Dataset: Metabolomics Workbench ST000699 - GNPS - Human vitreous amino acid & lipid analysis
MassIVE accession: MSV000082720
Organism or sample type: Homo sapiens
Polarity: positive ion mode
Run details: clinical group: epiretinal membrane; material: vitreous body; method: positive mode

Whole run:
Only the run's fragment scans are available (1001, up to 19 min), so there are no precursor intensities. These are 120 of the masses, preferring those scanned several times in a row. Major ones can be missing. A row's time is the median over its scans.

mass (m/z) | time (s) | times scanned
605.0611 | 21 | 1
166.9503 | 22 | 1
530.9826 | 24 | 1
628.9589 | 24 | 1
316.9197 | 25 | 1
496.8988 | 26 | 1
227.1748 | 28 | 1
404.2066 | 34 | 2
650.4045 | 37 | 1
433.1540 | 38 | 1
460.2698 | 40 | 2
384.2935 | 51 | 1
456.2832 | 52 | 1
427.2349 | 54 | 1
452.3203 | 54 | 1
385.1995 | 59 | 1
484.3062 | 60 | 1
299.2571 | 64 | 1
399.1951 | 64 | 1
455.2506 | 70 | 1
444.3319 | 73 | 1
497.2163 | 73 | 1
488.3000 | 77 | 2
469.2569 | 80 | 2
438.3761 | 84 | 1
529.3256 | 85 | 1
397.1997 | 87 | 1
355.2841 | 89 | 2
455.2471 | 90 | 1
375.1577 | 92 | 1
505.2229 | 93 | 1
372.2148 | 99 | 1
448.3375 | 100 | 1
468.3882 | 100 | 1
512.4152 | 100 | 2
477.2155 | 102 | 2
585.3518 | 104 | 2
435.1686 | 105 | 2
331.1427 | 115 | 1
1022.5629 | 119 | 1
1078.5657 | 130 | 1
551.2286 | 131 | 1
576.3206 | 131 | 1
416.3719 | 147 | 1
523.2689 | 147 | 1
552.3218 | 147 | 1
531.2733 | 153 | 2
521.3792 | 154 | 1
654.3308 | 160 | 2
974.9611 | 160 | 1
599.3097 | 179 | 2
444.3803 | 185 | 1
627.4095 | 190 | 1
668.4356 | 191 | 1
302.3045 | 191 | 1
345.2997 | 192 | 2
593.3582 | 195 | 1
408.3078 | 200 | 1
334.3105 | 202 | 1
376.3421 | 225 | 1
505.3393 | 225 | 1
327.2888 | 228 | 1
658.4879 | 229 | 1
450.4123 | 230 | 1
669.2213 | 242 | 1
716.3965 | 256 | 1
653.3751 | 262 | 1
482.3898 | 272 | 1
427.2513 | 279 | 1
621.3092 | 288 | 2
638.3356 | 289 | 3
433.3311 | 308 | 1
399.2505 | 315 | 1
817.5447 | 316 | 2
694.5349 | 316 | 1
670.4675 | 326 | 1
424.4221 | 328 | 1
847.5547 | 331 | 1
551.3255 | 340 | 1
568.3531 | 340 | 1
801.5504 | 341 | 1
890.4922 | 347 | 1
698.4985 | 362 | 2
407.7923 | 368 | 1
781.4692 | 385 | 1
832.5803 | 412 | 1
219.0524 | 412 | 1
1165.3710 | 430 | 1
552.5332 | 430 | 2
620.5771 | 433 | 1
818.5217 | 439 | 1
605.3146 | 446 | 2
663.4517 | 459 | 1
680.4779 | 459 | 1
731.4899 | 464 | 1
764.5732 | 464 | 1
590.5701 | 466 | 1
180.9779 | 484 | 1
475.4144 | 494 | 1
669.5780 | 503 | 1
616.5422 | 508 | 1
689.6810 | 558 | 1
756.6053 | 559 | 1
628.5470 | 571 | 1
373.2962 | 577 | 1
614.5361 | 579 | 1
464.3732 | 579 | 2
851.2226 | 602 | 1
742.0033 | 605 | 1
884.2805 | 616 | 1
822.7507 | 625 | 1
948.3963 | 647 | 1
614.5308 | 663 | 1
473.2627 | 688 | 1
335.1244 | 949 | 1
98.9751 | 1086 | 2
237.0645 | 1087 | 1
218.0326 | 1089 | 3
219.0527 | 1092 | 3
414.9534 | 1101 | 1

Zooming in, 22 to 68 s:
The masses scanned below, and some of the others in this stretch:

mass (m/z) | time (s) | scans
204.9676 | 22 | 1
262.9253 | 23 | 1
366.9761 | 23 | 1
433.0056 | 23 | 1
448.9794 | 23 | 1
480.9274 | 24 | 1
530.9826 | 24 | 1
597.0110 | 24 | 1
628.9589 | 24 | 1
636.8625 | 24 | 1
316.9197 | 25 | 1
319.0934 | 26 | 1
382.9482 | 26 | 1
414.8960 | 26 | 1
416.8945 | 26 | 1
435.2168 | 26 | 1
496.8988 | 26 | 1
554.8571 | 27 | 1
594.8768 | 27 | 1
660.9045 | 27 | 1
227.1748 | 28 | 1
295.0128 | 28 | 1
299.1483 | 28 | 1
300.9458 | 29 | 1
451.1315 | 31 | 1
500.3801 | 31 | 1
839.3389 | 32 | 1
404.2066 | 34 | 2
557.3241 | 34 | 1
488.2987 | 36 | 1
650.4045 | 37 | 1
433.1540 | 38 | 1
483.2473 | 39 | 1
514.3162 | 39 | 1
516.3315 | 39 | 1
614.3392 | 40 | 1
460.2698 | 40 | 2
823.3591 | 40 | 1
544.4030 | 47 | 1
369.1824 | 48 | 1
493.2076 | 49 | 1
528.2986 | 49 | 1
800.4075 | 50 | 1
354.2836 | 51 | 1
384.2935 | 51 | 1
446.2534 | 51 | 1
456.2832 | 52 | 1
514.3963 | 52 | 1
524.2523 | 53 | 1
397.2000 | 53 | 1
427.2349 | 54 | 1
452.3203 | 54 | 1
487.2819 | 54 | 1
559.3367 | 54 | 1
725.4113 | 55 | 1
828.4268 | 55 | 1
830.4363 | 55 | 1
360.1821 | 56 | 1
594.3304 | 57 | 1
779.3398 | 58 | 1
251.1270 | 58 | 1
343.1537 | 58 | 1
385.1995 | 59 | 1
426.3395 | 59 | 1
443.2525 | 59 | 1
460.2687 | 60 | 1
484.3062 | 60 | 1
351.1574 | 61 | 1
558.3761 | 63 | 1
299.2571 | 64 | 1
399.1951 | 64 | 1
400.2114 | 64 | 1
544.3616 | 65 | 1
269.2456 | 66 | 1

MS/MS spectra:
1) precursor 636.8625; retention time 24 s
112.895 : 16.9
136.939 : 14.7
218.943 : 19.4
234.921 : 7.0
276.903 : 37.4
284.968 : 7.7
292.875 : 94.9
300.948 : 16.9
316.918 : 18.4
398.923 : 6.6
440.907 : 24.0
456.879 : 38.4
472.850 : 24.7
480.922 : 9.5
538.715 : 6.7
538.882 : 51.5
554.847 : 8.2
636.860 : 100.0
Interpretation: Likely inorganic or metal-containing ion.

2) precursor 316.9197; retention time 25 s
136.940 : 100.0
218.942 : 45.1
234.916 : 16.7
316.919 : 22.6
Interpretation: Probably not a sample metabolite as such: salt cluster ion, C4H9O8PNaK2+.

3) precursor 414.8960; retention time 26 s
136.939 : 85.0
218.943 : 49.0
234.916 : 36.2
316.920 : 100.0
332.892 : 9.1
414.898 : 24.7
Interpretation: Likely inorganic or metal-containing ion.

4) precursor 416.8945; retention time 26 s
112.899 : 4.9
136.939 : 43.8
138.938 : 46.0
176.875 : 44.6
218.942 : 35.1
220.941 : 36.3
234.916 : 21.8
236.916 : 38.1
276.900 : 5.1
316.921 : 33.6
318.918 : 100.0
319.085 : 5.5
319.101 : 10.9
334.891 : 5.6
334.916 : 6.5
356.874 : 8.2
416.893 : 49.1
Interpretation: Likely inorganic or metal-containing ion.

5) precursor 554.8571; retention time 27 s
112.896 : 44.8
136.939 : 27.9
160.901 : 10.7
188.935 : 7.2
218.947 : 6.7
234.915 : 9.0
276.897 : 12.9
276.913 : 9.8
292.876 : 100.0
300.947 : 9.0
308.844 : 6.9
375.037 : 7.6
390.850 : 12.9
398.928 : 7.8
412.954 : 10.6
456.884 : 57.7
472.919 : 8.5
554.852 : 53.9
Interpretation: Likely inorganic or metal-containing ion.

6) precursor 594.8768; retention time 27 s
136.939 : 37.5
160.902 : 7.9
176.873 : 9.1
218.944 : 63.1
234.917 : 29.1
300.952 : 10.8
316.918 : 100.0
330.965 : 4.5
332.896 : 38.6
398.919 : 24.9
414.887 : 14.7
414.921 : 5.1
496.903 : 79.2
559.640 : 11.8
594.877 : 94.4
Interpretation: Likely inorganic or metal-containing ion.

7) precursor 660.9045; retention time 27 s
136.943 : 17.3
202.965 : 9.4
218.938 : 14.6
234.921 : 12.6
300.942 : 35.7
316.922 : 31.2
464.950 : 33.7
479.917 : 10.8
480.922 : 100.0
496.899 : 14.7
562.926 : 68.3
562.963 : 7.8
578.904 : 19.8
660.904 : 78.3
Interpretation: Likely inorganic or metal-containing ion.

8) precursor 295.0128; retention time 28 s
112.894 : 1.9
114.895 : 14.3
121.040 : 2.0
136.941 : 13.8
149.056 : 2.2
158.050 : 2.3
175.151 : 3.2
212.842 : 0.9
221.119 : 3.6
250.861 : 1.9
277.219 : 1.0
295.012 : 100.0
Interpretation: Likely inorganic or metal-containing ion.

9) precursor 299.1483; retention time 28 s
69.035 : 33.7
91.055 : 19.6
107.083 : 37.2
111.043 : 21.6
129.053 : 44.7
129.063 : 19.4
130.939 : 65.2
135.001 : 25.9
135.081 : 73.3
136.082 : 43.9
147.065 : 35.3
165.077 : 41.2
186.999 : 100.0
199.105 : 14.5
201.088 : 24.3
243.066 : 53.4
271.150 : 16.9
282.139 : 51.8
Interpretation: Small ions: 91.055 C7H7+, 69.035 C4H5O+. Often a marker: 91.055 (benzyl or tropylium); isomers are possible. No confident formula. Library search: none.

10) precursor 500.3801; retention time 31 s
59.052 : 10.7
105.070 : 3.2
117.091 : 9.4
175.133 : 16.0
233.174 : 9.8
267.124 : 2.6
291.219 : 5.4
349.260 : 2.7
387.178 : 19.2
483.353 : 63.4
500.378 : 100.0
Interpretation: [M+NH4]+ of C24H50O9; a weak lead is PPG (8), CC(O)COC(C)COC(C)COC(C)COC(C)COC(C)COC(C)COC(C)CO or something close to it. Class: Organooxygen compounds.
Peaks:
105.070: C8H9+
117.091: C6H13O2+
175.133: C9H19O3+
233.174: C12H25O4+
483.353: C24H51O9+ loss of NH3
500.378: precursor
Ranked candidates for C24H50O9 [M+NH4]+:
PPG (8), CC(O)COC(C)COC(C)COC(C)COC(C)COC(C)COC(C)COC(C)CO (19%)
CC(O)COC(C)COC(C)COC(C)COCC(C)OCC(C)OCC(C)OCC(C)O (7%)
OCCCOCCCOCCCOCCCOCCCOCCCOCCCOCCCO (6%)
not listed (68%)

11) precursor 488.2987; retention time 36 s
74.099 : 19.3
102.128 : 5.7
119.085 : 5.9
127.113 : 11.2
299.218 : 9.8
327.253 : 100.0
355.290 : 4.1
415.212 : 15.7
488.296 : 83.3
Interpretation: Small ions: 102.128 C6H16N+. Ranked ion formulas (unconfirmed): C28H42NO6+, score 0.46. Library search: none.

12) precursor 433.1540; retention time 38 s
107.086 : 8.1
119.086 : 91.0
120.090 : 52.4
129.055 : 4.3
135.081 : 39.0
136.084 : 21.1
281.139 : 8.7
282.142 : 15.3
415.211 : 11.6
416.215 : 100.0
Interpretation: Small ions: 119.086 C9H11+, 107.086 C8H11+. No confident formula. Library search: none.

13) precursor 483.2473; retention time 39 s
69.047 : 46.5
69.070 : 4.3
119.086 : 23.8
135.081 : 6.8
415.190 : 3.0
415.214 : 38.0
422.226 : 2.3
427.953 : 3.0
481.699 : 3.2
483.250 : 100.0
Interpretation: Small ions: 119.086 C9H11+, 69.070 C5H9+. No confident formula. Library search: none.

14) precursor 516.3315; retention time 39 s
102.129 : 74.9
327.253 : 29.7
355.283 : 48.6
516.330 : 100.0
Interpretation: Small ions: 102.129 C6H16N+. Ranked ion formulas (unconfirmed): C30H46NO6+, score 0.42. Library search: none.

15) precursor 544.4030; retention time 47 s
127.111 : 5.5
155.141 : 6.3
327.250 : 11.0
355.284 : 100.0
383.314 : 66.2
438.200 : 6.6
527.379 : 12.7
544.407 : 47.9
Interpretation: Ion formula probably C26H58NO10+. This spectrum alone may not be enough to confirm it.

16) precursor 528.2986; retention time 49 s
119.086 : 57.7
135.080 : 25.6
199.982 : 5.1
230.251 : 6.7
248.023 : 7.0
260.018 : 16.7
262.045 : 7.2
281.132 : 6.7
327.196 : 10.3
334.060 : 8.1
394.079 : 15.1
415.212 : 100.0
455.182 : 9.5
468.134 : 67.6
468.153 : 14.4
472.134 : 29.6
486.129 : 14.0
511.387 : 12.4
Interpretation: Ion formula probably C27H46NO7S+. This spectrum alone may not be enough to confirm it.
Peaks:
119.086: C9H11+
135.080: C9H11O+
248.023: C8H10NO6S+
281.132: C22H17+
415.212: C21H35O6S+ loss of C6H11NO

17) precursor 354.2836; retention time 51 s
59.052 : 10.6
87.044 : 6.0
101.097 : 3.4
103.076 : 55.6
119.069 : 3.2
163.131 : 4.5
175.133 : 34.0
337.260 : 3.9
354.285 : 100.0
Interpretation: [M+NH4]+ of C17H36O6; best candidate, uncertain: CCCCOCCOCCOCOCCOCCOCCCC.
Peaks:
87.044: C4H7O2+
101.097: C6H13O+
103.076: C5H11O2+
175.133: C9H19O3+
337.260: C17H37O6+ loss of NH3
354.285: precursor
Ranked candidates for C17H36O6 [M+NH4]+:
CCCCOCCOCCOCOCCOCCOCCCC (62%)
not listed (38%)

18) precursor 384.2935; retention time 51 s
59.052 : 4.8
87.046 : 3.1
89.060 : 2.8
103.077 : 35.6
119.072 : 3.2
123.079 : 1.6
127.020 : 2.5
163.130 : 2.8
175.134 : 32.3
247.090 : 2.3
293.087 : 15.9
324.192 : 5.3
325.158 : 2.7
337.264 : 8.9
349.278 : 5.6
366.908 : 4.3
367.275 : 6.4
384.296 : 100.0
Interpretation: Small ions: 103.077 C5H11O2+, 89.060 C4H9O2+. No confident formula. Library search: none.

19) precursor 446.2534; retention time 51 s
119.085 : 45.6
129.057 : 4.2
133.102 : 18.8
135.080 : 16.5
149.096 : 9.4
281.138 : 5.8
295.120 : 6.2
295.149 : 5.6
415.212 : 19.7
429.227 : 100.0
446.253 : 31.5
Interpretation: Losses from the precursor: NH3 to 429.227, CH5N to 415.212. Ranked ion formulas (unconfirmed): C25H36NO6+, score 0.78. The first would be C25H32O6 as [M+NH4]+. If C25H36NO6+: fragment formulas: 429.227 C25H33O6+, 415.212 C24H31O6+, 295.120 C15H19O6+, 281.138 C15H21O5+, 149.096 C10H13O+, 135.080 C9H11O+, 133.102 C10H13+, 119.085 C9H11+. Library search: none.

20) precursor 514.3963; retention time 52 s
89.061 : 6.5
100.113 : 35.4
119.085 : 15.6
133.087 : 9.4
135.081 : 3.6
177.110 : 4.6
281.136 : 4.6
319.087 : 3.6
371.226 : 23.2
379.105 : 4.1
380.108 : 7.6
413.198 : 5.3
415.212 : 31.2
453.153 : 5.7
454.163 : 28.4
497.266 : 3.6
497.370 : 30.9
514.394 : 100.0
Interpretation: Ion formula probably C25H56NO9+.
Peaks:
89.061: C4H9O2+
119.085: C9H11+
133.087: C6H13O3+
135.081: C9H11O+
371.226: C16H35O9+ loss of C9H21N
497.370: C25H53O9+ loss of NH3
514.394: precursor

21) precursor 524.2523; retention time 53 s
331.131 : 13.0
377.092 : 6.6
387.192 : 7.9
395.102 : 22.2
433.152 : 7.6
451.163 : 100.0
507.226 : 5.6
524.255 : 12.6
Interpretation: No confident formula. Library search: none.

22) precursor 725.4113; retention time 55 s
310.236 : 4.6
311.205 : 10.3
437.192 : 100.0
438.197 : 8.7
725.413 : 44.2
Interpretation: No confident formula. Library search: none.

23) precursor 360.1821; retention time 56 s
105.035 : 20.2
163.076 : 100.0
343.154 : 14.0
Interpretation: [M+NH4]+ of C20H22O5; a weak lead is Di(propylene glycol) dibenzoate, CC(COCC(C)OC(=O)c1ccccc1)OC(=O)c1ccccc1 or something close to it.
Peaks:
105.035: C7H5O+
163.076: C10H11O2+ loss of C10H15NO3
343.154: C20H23O5+ loss of NH3
Ranked candidates for C20H22O5 [M+NH4]+:
Di(propylene glycol) dibenzoate, CC(COCC(C)OC(=O)c1ccccc1)OC(=O)c1ccccc1 (40%)
3-(3-benzoyloxypropoxy)propyl benzoate, O=C(OCCCOCCCOC(=O)c1ccccc1)c1ccccc1 (8%)
2-(2-benzoyloxypropoxy)propyl benzoate, CC(COC(=O)c1ccccc1)OCC(C)OC(=O)c1ccccc1 (4%)
2-(1-benzoyloxypropan-2-yloxy)propyl benzoate, CC(COC(=O)c1ccccc1)OC(C)COC(=O)c1ccccc1 (3%)
not listed (45%)

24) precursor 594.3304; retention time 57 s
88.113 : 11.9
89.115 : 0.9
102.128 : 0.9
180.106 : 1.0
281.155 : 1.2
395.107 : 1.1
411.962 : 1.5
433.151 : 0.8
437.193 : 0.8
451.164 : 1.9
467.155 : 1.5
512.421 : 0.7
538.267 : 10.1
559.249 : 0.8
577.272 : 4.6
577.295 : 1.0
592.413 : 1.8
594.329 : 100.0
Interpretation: Losses from the precursor: C4H8 to 538.267. Small ions: 102.128 C6H16N+, 88.113 C5H14N+. No confident formula. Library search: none.

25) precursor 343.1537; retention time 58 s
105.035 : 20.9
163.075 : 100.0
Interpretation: Comes out with scan 23, and together they fit one molecule, C20H22O5, as [M+NH4]+ there and [M+H]+ here. Likely Di(propylene glycol) dibenzoate, CC(COCC(C)OC(=O)c1ccccc1)OC(=O)c1ccccc1 (C20H22O5, [M+H]+).
Peaks:
105.035: C7H5O+ benzoyl
163.075: C10H11O2+ (*CC(C)OC(=O)c1ccccc1)
Ranked candidates for C20H22O5 [M+H]+:
Di(propylene glycol) dibenzoate, CC(COCC(C)OC(=O)c1ccccc1)OC(=O)c1ccccc1 (75%)
3-(3-benzoyloxypropoxy)propyl benzoate, O=C(OCCCOCCCOC(=O)c1ccccc1)c1ccccc1 (6%)
2-(2-benzoyloxypropoxy)propyl benzoate, CC(COC(=O)c1ccccc1)OCC(C)OC(=O)c1ccccc1 (5%)
not listed (14%)

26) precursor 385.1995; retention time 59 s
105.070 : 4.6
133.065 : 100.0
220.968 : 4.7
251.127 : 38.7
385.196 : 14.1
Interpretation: C23H29O5+; most likely C23H28O5 as [M+H]+. No structure assigned.
Peaks:
105.070: C8H9+
133.065: C9H9O+
251.127: C14H19O4+ loss of C9H10O

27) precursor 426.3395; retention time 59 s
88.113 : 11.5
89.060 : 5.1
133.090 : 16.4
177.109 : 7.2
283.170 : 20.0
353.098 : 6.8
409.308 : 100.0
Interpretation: The ion is C21H48NO7+.

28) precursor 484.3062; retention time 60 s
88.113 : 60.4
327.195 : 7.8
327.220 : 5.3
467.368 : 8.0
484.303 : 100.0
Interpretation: Small ions: 88.113 C5H14N+. Ranked ion formulas (unconfirmed): C29H42NO5+, score 0.26. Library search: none.

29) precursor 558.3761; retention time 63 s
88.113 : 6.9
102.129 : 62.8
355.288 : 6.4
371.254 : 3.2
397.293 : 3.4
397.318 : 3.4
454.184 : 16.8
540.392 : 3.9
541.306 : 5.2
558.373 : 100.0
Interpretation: Small ions: 102.129 C6H16N+, 88.113 C5H14N+. No confident formula. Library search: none.

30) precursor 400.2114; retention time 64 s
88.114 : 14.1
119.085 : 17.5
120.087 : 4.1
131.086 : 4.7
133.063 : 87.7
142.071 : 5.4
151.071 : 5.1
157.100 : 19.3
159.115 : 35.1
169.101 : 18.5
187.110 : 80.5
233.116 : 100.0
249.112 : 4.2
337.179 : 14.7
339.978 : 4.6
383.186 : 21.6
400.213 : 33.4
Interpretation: Ion formula probably C23H30NO5+. A better scan would help confirm this.

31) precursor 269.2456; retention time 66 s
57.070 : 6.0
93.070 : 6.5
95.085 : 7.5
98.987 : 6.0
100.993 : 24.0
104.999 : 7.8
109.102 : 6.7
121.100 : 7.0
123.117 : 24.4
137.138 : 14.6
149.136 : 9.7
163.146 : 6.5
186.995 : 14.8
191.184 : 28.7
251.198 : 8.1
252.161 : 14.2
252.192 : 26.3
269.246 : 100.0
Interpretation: Small ions: 123.117 C9H15+, 57.070 C4H9+. No confident formula. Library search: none.

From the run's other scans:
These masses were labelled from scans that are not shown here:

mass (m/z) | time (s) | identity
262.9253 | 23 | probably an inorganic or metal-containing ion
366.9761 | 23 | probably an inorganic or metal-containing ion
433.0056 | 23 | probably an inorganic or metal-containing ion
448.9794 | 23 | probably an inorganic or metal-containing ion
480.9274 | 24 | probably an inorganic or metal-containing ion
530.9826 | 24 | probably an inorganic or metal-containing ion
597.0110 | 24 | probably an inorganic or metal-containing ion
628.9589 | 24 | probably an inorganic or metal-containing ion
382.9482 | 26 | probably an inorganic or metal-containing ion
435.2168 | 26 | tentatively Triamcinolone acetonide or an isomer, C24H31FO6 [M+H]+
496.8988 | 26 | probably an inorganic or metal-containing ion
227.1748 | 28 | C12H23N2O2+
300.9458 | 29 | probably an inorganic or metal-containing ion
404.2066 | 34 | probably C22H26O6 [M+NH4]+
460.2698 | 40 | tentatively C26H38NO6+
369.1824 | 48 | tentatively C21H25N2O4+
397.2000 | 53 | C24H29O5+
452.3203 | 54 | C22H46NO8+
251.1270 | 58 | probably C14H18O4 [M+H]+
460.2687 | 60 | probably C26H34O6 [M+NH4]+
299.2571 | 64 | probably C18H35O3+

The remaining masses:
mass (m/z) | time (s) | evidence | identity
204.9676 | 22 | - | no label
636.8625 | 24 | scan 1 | probably an inorganic or metal-containing ion
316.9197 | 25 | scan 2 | probably a salt cluster ion
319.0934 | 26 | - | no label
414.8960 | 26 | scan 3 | probably an inorganic or metal-containing ion
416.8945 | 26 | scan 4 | probably an inorganic or metal-containing ion
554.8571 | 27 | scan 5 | probably an inorganic or metal-containing ion
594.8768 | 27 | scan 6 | probably an inorganic or metal-containing ion
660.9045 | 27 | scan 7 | probably an inorganic or metal-containing ion
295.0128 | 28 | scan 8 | probably an inorganic or metal-containing ion
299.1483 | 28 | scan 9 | no label
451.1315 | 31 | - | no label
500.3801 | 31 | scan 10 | tentatively PPG (8) or an isomer, C24H50O9 [M+NH4]+, usually a lab contaminant
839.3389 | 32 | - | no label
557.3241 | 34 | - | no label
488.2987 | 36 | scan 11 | no label
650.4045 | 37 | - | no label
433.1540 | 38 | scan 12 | no label
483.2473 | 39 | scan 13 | no label
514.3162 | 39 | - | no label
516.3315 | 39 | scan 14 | no label
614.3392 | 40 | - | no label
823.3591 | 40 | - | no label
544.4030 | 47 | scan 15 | tentatively C26H58NO10+
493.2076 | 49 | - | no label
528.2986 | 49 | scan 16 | tentatively C27H46NO7S+
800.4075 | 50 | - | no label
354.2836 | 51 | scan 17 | tentatively CCCCOCCOCCOCOCCOCCOCCCC, C17H36O6 [M+NH4]+, usually a lab contaminant
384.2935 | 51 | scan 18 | no label
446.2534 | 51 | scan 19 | no label
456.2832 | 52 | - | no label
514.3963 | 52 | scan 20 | tentatively C25H56NO9+
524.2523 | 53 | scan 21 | no label
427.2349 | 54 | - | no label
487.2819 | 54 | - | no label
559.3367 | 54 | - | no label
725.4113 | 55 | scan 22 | no label
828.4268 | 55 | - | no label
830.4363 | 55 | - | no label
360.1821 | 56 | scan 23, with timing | probably [M+NH4]+ of the molecule that gives 343.1537 (likely Di(propylene glycol) dibenzoate), usually a lab contaminant
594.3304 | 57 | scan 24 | no label
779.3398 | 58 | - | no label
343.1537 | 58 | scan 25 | likely Di(propylene glycol) dibenzoate, C20H22O5 [M+H]+, usually a lab contaminant
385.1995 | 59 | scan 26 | probably C23H28O5 [M+H]+
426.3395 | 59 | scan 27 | probably C21H48NO7+
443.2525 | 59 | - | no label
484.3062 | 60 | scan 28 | no label
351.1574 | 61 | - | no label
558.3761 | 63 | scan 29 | no label
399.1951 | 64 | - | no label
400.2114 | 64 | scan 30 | tentatively C23H30NO5+
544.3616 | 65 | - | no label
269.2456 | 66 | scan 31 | no label

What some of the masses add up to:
- At 58 s, 2 masses probably come from one molecule, likely Di(propylene glycol) dibenzoate (C20H22O5), usually a lab contaminant: 343.1537 [M+H]+ and 360.1821 [M+NH4]+.